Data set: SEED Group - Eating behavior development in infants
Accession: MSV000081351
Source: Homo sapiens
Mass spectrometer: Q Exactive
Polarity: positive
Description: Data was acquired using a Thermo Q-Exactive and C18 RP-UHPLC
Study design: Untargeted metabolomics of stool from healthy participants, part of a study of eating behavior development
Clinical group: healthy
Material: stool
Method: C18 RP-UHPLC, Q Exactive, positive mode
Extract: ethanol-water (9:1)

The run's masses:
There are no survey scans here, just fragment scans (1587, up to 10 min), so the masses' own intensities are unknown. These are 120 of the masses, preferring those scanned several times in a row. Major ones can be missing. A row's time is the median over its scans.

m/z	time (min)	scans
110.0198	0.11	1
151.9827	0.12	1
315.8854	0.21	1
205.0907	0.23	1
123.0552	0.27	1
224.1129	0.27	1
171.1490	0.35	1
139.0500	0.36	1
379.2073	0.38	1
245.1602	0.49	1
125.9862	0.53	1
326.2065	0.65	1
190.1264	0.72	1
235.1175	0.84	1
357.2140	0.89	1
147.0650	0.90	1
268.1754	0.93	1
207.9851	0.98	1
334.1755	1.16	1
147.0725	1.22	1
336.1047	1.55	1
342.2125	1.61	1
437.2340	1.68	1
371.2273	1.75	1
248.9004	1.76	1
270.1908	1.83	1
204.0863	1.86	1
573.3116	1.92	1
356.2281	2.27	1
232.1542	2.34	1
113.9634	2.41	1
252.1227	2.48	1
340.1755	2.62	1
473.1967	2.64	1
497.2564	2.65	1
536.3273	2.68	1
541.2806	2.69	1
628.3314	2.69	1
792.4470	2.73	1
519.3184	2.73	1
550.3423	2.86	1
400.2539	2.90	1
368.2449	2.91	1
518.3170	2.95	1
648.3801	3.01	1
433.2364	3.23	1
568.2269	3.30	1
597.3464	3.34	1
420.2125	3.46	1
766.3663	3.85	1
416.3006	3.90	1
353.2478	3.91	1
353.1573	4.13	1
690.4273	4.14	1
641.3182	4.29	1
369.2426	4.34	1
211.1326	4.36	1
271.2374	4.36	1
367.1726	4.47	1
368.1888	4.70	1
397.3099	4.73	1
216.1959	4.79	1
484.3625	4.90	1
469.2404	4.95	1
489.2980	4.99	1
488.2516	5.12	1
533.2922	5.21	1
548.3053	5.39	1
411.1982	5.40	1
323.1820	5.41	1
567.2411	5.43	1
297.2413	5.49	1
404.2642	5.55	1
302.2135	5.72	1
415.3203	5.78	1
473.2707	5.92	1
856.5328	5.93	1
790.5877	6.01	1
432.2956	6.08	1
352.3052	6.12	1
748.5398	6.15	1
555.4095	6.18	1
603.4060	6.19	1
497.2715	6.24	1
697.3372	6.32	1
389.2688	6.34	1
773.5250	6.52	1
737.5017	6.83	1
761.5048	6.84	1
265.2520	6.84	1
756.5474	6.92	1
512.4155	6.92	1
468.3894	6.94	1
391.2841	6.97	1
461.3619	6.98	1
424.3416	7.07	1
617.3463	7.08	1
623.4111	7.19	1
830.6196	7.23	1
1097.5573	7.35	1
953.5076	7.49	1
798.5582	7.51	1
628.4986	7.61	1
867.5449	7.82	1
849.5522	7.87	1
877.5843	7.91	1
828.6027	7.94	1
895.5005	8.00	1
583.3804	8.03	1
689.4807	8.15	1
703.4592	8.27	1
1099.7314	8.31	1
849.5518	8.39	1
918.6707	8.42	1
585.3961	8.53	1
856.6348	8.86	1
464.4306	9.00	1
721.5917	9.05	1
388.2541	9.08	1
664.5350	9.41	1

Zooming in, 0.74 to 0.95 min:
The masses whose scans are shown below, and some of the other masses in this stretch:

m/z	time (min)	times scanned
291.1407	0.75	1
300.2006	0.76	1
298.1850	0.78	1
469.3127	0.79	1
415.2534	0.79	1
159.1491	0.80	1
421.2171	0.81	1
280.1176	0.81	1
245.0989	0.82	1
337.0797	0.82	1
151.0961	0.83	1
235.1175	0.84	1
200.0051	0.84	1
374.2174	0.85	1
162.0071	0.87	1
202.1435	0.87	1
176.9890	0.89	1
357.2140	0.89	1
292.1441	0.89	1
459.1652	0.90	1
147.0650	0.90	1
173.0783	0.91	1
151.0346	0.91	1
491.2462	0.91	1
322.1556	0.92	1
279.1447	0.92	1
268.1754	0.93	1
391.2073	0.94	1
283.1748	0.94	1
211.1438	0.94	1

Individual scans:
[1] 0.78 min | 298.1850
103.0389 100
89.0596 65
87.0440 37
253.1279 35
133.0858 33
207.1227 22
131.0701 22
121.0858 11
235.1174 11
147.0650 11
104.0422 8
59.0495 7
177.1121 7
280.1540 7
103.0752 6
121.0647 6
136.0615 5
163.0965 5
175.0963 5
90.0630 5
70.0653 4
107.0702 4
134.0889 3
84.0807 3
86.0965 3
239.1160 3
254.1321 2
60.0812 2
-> C12H28NO7+; most likely C12H24O7 as [M+NH4]+. No structure assigned. Class: Carboxylic acids and derivatives.
Peak formulas, by exact mass: m/z 59.0495 C3H7O+; m/z 87.0440 C4H7O2+; m/z 89.0596 C4H9O2+; m/z 103.0389 C4H7O3+; m/z 103.0752 C5H11O2+; m/z 107.0702 C4H11O3+; m/z 121.0647 C8H9O+; m/z 121.0858 C5H13O3+; m/z 131.0701 C6H11O3+; m/z 147.0650 C6H11O4+; m/z 163.0965 C7H15O4+; m/z 177.1121 C8H17O4+; m/z 207.1227 C9H19O5+ (C3H9NO2 lost); m/z 235.1174 C10H19O6+; m/z 253.1279 C10H21O7+ (C2H7N lost)
Structure candidates for C12H24O7 [M+NH4]+, most likely first: CCOC(=O)COCCOCCOCCOCCO (0.48); none of these (0.52)

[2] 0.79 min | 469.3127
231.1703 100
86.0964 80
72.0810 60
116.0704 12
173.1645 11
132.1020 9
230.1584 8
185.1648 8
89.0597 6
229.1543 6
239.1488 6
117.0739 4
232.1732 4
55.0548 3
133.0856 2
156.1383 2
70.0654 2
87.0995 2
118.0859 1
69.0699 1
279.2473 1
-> Low-mass fragments fit 132.1020 C6H14NO2+, 116.0704 C5H10NO2+, 89.0597 C4H9O2+, 86.0964 C5H12N+, 72.0810 C4H10N+. Commonly read as 86.0964 (leucine or isoleucine immonium), though other structures fit.

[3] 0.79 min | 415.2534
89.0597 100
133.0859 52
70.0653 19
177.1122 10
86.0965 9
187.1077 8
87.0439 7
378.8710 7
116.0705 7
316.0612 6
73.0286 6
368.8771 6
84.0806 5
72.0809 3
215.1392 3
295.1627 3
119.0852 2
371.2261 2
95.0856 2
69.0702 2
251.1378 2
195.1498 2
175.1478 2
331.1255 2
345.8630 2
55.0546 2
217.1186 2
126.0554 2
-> Low-mass fragments fit 116.0705 C5H10NO2+, 89.0597 C4H9O2+, 87.0439 C4H7O2+, 86.0965 C5H12N+, 73.0286 C3H5O2+, 70.0653 C4H8N+. Commonly read as 89.0597 (polyethylene glycol unit), 70.0653 (proline immonium), though other structures fit.

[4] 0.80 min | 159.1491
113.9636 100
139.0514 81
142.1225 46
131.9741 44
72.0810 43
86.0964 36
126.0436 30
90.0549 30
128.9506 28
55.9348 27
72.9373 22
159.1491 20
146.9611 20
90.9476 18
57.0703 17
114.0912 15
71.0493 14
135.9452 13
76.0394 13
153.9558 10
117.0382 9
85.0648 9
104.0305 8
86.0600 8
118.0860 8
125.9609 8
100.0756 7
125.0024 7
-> C8H19N2O+; most likely C8H18N2O as [M+H]+. No structure assigned. Some main peaks are unassigned, so the spectrum may be mixed.

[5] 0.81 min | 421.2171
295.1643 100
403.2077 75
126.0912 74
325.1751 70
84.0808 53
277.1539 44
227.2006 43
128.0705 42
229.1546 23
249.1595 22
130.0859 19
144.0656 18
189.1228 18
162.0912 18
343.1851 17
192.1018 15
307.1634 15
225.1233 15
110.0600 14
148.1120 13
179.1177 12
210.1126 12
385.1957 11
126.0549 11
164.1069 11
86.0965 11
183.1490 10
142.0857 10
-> C18H33N2O9+; most likely C18H32N2O9 as [M+H]+. No structure assigned.
Peak formulas, by exact mass: m/z 84.0808 C5H10N+; m/z 86.0965 C5H12N+; m/z 110.0600 C6H8NO+; m/z 126.0549 C6H8NO2+; m/z 126.0912 C7H12NO+; m/z 128.0705 C6H10NO2+; m/z 130.0859 C6H12NO2+; m/z 142.0857 C7H12NO2+; m/z 144.0656 C6H10NO3+; m/z 148.1120 C10H14N+; m/z 162.0912 C10H12NO+; m/z 164.1069 C10H14NO+; m/z 179.1177 C10H15N2O+; m/z 183.1490 C10H19N2O+; m/z 189.1228 C8H17N2O3+; m/z 192.1018 C11H14NO2+; m/z 210.1126 C11H16NO3+; m/z 225.1233 C11H17N2O3+; m/z 227.2006 C14H27O2+; m/z 229.1546 C11H21N2O3+; m/z 277.1539 C15H21N2O3+; m/z 295.1643 C15H23N2O4+; m/z 325.1751 C16H25N2O5+; m/z 343.1851 C16H27N2O6+ (C2H6O3 lost); m/z 385.1957 C18H29N2O7+ (2 H2O lost); m/z 403.2077 C18H31N2O8+ (H2O lost)

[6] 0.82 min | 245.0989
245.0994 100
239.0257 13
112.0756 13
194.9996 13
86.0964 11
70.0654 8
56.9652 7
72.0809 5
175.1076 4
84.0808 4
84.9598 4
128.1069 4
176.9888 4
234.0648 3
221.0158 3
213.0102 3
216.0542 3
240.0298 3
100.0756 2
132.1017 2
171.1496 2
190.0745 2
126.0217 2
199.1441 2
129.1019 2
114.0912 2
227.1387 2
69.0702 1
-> Low-mass fragments fit 114.0912 C6H12NO+, 69.0702 C5H9+.

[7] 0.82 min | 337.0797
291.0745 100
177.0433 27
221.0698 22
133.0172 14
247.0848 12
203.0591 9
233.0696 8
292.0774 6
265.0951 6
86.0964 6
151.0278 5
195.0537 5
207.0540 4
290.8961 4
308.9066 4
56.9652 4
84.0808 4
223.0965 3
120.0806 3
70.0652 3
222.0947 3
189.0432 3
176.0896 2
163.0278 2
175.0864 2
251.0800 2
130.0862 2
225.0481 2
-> Likely metal adduct ion.

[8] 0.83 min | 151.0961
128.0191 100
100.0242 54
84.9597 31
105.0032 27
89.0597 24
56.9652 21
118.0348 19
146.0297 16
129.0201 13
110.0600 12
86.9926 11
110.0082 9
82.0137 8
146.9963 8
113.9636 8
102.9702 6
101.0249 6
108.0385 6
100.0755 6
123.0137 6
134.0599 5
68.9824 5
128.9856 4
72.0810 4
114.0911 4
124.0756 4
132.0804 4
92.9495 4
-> C6H15O4+; most likely C6H14O4 as [M+H]+. No structure assigned. Some main peaks are unassigned, so the spectrum may be mixed.

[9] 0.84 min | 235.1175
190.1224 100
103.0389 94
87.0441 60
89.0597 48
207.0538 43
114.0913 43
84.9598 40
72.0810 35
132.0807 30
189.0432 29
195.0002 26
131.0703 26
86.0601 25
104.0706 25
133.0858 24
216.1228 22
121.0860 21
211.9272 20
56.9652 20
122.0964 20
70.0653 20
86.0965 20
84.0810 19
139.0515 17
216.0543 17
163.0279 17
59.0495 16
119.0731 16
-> Losses from the precursor: C6H10O4 to 89.0597. Low-mass fragments fit 132.0807 C9H10N+, 131.0703 C6H11O3+, 122.0964 C8H12N+, 121.0860 C5H13O3+, 114.0913 C6H12NO+, 104.0706 C4H10NO2+, 103.0389 C4H7O3+, 89.0597 C4H9O2+, 87.0441 C4H7O2+, 86.0965 C5H12N+, 86.0601 C4H8NO+, 84.0810 C5H10N+, 72.0810 C4H10N+, 70.0653 C4H8N+, 59.0495 C3H7O+. Commonly read as 89.0597 (polyethylene glycol unit), 86.0965 (leucine or isoleucine immonium), 84.0810 (lysine or pipecolate immonium), though other structures fit.

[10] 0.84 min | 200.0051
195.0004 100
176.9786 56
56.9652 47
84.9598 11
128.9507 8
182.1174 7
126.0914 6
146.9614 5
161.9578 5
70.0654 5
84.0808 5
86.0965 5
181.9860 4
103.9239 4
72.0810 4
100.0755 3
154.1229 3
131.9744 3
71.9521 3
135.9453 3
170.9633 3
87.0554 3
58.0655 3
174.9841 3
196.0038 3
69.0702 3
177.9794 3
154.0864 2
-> Reads as calcium adduct ion (CaC6H10NO2S+).

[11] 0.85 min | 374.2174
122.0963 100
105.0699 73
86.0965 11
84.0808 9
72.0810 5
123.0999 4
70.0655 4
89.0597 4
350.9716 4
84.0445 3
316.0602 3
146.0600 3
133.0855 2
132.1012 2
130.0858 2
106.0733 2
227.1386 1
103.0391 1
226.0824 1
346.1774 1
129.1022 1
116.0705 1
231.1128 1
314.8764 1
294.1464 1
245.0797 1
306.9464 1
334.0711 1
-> Formula candidates: C18H32NO7+, score 0.72. Assuming C18H32NO7+: fragment formulas: 105.0699 C8H9+, 89.0597 C4H9O2+.

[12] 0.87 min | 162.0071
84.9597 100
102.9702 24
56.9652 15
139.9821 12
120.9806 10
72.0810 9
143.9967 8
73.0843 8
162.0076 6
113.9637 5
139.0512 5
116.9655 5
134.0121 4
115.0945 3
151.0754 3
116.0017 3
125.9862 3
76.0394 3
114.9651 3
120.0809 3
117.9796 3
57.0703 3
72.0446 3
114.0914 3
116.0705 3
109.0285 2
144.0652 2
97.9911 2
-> Likely metal adduct ion.

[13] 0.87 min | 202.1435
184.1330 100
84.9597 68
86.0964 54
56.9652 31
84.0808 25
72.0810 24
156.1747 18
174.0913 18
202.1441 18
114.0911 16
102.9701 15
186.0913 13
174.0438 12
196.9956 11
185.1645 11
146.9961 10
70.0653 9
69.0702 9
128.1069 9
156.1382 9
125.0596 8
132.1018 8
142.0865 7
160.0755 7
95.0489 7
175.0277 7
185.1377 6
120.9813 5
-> C10H20NO3+; most likely C10H19NO3 as [M+H]+. No structure assigned.
Peak formulas, by exact mass: m/z 69.0702 C5H9+; m/z 70.0653 C4H8N+; m/z 72.0810 C4H10N+; m/z 84.0808 C5H10N+; m/z 86.0964 C5H12N+; m/z 95.0489 C6H7O+; m/z 114.0911 C6H12NO+ (C4H8O2 lost); m/z 125.0596 C7H9O2+; m/z 128.1069 C7H14NO+ (C3H6O2 lost); m/z 132.1018 C6H14NO2+ (C4H6O lost); m/z 142.0865 C7H12NO2+ (C3H8O lost); m/z 156.1382 C9H18NO+ (CH2O2 lost); m/z 184.1330 C10H18NO2+ (H2O lost); m/z 202.1441 C10H20NO3+ (precursor)

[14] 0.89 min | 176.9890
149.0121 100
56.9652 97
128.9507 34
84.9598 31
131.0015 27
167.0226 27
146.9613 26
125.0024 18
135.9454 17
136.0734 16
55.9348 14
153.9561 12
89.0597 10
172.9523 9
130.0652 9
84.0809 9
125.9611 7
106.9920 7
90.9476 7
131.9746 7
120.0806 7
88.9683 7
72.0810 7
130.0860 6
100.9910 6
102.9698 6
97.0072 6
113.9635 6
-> Reads as calcium adduct ion (CaC4H9O3S+).

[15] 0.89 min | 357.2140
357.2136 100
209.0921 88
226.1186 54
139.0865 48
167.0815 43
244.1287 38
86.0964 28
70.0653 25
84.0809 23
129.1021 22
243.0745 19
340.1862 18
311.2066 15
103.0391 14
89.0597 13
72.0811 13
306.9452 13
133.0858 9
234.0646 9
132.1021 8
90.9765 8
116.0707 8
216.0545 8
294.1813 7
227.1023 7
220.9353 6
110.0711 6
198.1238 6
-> Ion formula C16H29N4O5+; adduct and structure open. Class: Carboxylic acids and derivatives.
Peak formulas, by exact mass: m/z 70.0653 C4H8N+; m/z 72.0811 C4H10N+; m/z 84.0809 C5H10N+; m/z 86.0964 C5H12N+; m/z 89.0597 C4H9O2+; m/z 103.0391 C4H7O3+; m/z 110.0711 C5H8N3+; m/z 116.0707 C5H10NO2+; m/z 129.1021 C6H13N2O+; m/z 132.1021 C6H14NO2+; m/z 139.0865 C7H11N2O+; m/z 167.0815 C8H11N2O2+; m/z 198.1238 C9H16N3O2+; m/z 209.0921 C10H13N2O3+; m/z 226.1186 C10H16N3O3+; m/z 227.1023 C10H15N2O4+; m/z 244.1287 C10H18N3O4+; m/z 294.1813 C15H24N3O3+ (CH5NO2 lost); m/z 311.2066 C15H27N4O3+ (CH2O2 lost); m/z 340.1862 C16H26N3O5+ (NH3 lost); m/z 357.2136 C16H29N4O5+ (precursor)

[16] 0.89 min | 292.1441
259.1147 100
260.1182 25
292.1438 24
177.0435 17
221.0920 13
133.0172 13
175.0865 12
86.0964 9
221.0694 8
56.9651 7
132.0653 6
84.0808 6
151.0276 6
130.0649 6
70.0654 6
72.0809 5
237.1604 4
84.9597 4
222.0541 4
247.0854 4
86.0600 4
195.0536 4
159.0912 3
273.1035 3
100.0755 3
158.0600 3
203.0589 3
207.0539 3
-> Low-mass fragments fit 130.0649 C9H8N+, 86.0964 C5H12N+, 84.0808 C5H10N+, 72.0809 C4H10N+, 70.0654 C4H8N+.

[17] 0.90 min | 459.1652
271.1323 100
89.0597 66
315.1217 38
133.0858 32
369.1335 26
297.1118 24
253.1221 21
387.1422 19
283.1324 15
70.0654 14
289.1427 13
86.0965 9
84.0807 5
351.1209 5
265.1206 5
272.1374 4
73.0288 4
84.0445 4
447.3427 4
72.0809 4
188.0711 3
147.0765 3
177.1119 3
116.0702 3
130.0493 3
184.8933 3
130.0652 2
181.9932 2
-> Losses from the precursor: C6H10O5 to 297.1118, C6H8O6 to 283.1324. Low-mass fragments fit 89.0597 C4H9O2+, 86.0965 C5H12N+, 70.0654 C4H8N+. Commonly read as 89.0597 (polyethylene glycol unit), though other structures fit. Formula candidates: C25H23N4O5+, score 0.13.

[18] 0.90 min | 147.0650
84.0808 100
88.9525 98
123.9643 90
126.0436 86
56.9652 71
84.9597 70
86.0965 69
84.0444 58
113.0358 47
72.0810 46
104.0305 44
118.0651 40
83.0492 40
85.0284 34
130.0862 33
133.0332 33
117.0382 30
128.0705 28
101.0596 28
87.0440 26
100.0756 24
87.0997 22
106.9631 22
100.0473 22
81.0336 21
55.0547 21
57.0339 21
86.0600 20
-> Losses from the precursor: CH2O2 to 101.0596, C2H4O2 to 87.0440, CH2O2 + H2O to 83.0492. Low-mass fragments fit 87.0440 C4H7O2+, 86.0600 C4H8NO+, 85.0284 C4H5O2+, 84.0808 C5H10N+, 84.0444 C4H6NO+, 83.0492 C5H7O+, 81.0336 C5H5O+, 57.0339 C3H5O+, 55.0547 C4H7+. Commonly read as 84.0808 (lysine or pipecolate immonium), 84.0444 (glutamate or glutamine fragment), though other structures fit.

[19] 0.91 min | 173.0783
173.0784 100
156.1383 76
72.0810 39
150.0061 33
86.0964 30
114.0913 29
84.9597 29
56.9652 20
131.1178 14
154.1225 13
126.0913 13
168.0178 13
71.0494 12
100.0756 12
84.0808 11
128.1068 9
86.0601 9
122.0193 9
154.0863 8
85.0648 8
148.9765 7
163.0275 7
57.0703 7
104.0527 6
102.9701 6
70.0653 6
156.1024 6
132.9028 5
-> Elutes with scan 8, and together they fit one molecule, C6H14O4, as [M+H]+ there and [M+Na]+ here. Without that clue: Low-mass fragments fit 100.0756 C5H10NO+, 70.0653 C4H8N+, 57.0703 C4H9+.

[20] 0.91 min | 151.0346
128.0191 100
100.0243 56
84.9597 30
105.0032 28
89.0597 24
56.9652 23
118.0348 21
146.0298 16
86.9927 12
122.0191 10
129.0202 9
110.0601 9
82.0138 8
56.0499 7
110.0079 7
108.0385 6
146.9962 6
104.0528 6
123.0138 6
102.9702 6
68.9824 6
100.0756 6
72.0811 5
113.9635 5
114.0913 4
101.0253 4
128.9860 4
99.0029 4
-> Reads as magnesium adduct ion (MgC5H7N2O2+). A better scan would help confirm this.

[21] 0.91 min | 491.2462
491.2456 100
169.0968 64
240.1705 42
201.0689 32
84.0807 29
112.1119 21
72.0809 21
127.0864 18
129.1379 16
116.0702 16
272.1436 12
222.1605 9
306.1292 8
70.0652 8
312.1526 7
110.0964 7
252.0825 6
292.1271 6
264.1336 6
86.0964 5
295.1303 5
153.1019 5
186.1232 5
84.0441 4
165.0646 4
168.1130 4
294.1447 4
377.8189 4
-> Low-mass fragments fit 168.1130 C8H14N3O+, 129.1379 C7H17N2+, 116.0702 C5H10NO2+, 112.1119 C7H14N+, 110.0964 C7H12N+, 86.0964 C5H12N+, 84.0807 C5H10N+, 84.0441 C4H6NO+, 72.0809 C4H10N+, 70.0652 C4H8N+. Commonly read as 84.0807 (lysine or pipecolate immonium), though other structures fit.

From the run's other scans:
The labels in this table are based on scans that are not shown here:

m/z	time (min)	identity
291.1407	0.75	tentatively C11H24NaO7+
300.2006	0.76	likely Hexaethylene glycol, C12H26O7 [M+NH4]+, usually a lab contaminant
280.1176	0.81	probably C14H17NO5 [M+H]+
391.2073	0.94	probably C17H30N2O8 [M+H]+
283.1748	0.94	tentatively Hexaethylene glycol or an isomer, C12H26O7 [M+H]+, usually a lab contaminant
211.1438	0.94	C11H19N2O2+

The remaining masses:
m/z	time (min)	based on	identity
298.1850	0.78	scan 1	probably C12H24O7 [M+NH4]+
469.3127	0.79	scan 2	no label
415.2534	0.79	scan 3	no label
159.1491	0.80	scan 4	probably C8H18N2O [M+H]+ (the spectrum may be mixed)
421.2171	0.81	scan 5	probably C18H32N2O9 [M+H]+
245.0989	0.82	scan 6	no label
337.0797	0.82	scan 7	probably a metal adduct ion
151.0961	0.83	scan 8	probably C6H14O4 [M+H]+ (the spectrum may be mixed)
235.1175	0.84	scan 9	no label
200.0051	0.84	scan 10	probably a calcium adduct ion
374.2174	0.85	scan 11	no label
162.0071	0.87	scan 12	probably a metal adduct ion
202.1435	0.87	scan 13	probably C10H19NO3 [M+H]+
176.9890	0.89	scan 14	probably a calcium adduct ion
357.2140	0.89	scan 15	C16H29N4O5+
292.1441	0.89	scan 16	no label
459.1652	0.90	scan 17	no label
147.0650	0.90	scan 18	no label
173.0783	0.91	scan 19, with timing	probably [M+Na]+ of the molecule that gives 151.0961 (C6H14O4)
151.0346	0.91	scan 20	probably a magnesium adduct ion
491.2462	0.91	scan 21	no label
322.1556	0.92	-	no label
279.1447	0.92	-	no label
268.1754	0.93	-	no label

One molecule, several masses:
- At 0.83 min, 2 masses probably come from one molecule, C6H14O4: 151.0961 [M+H]+ and 173.0783 [M+Na]+.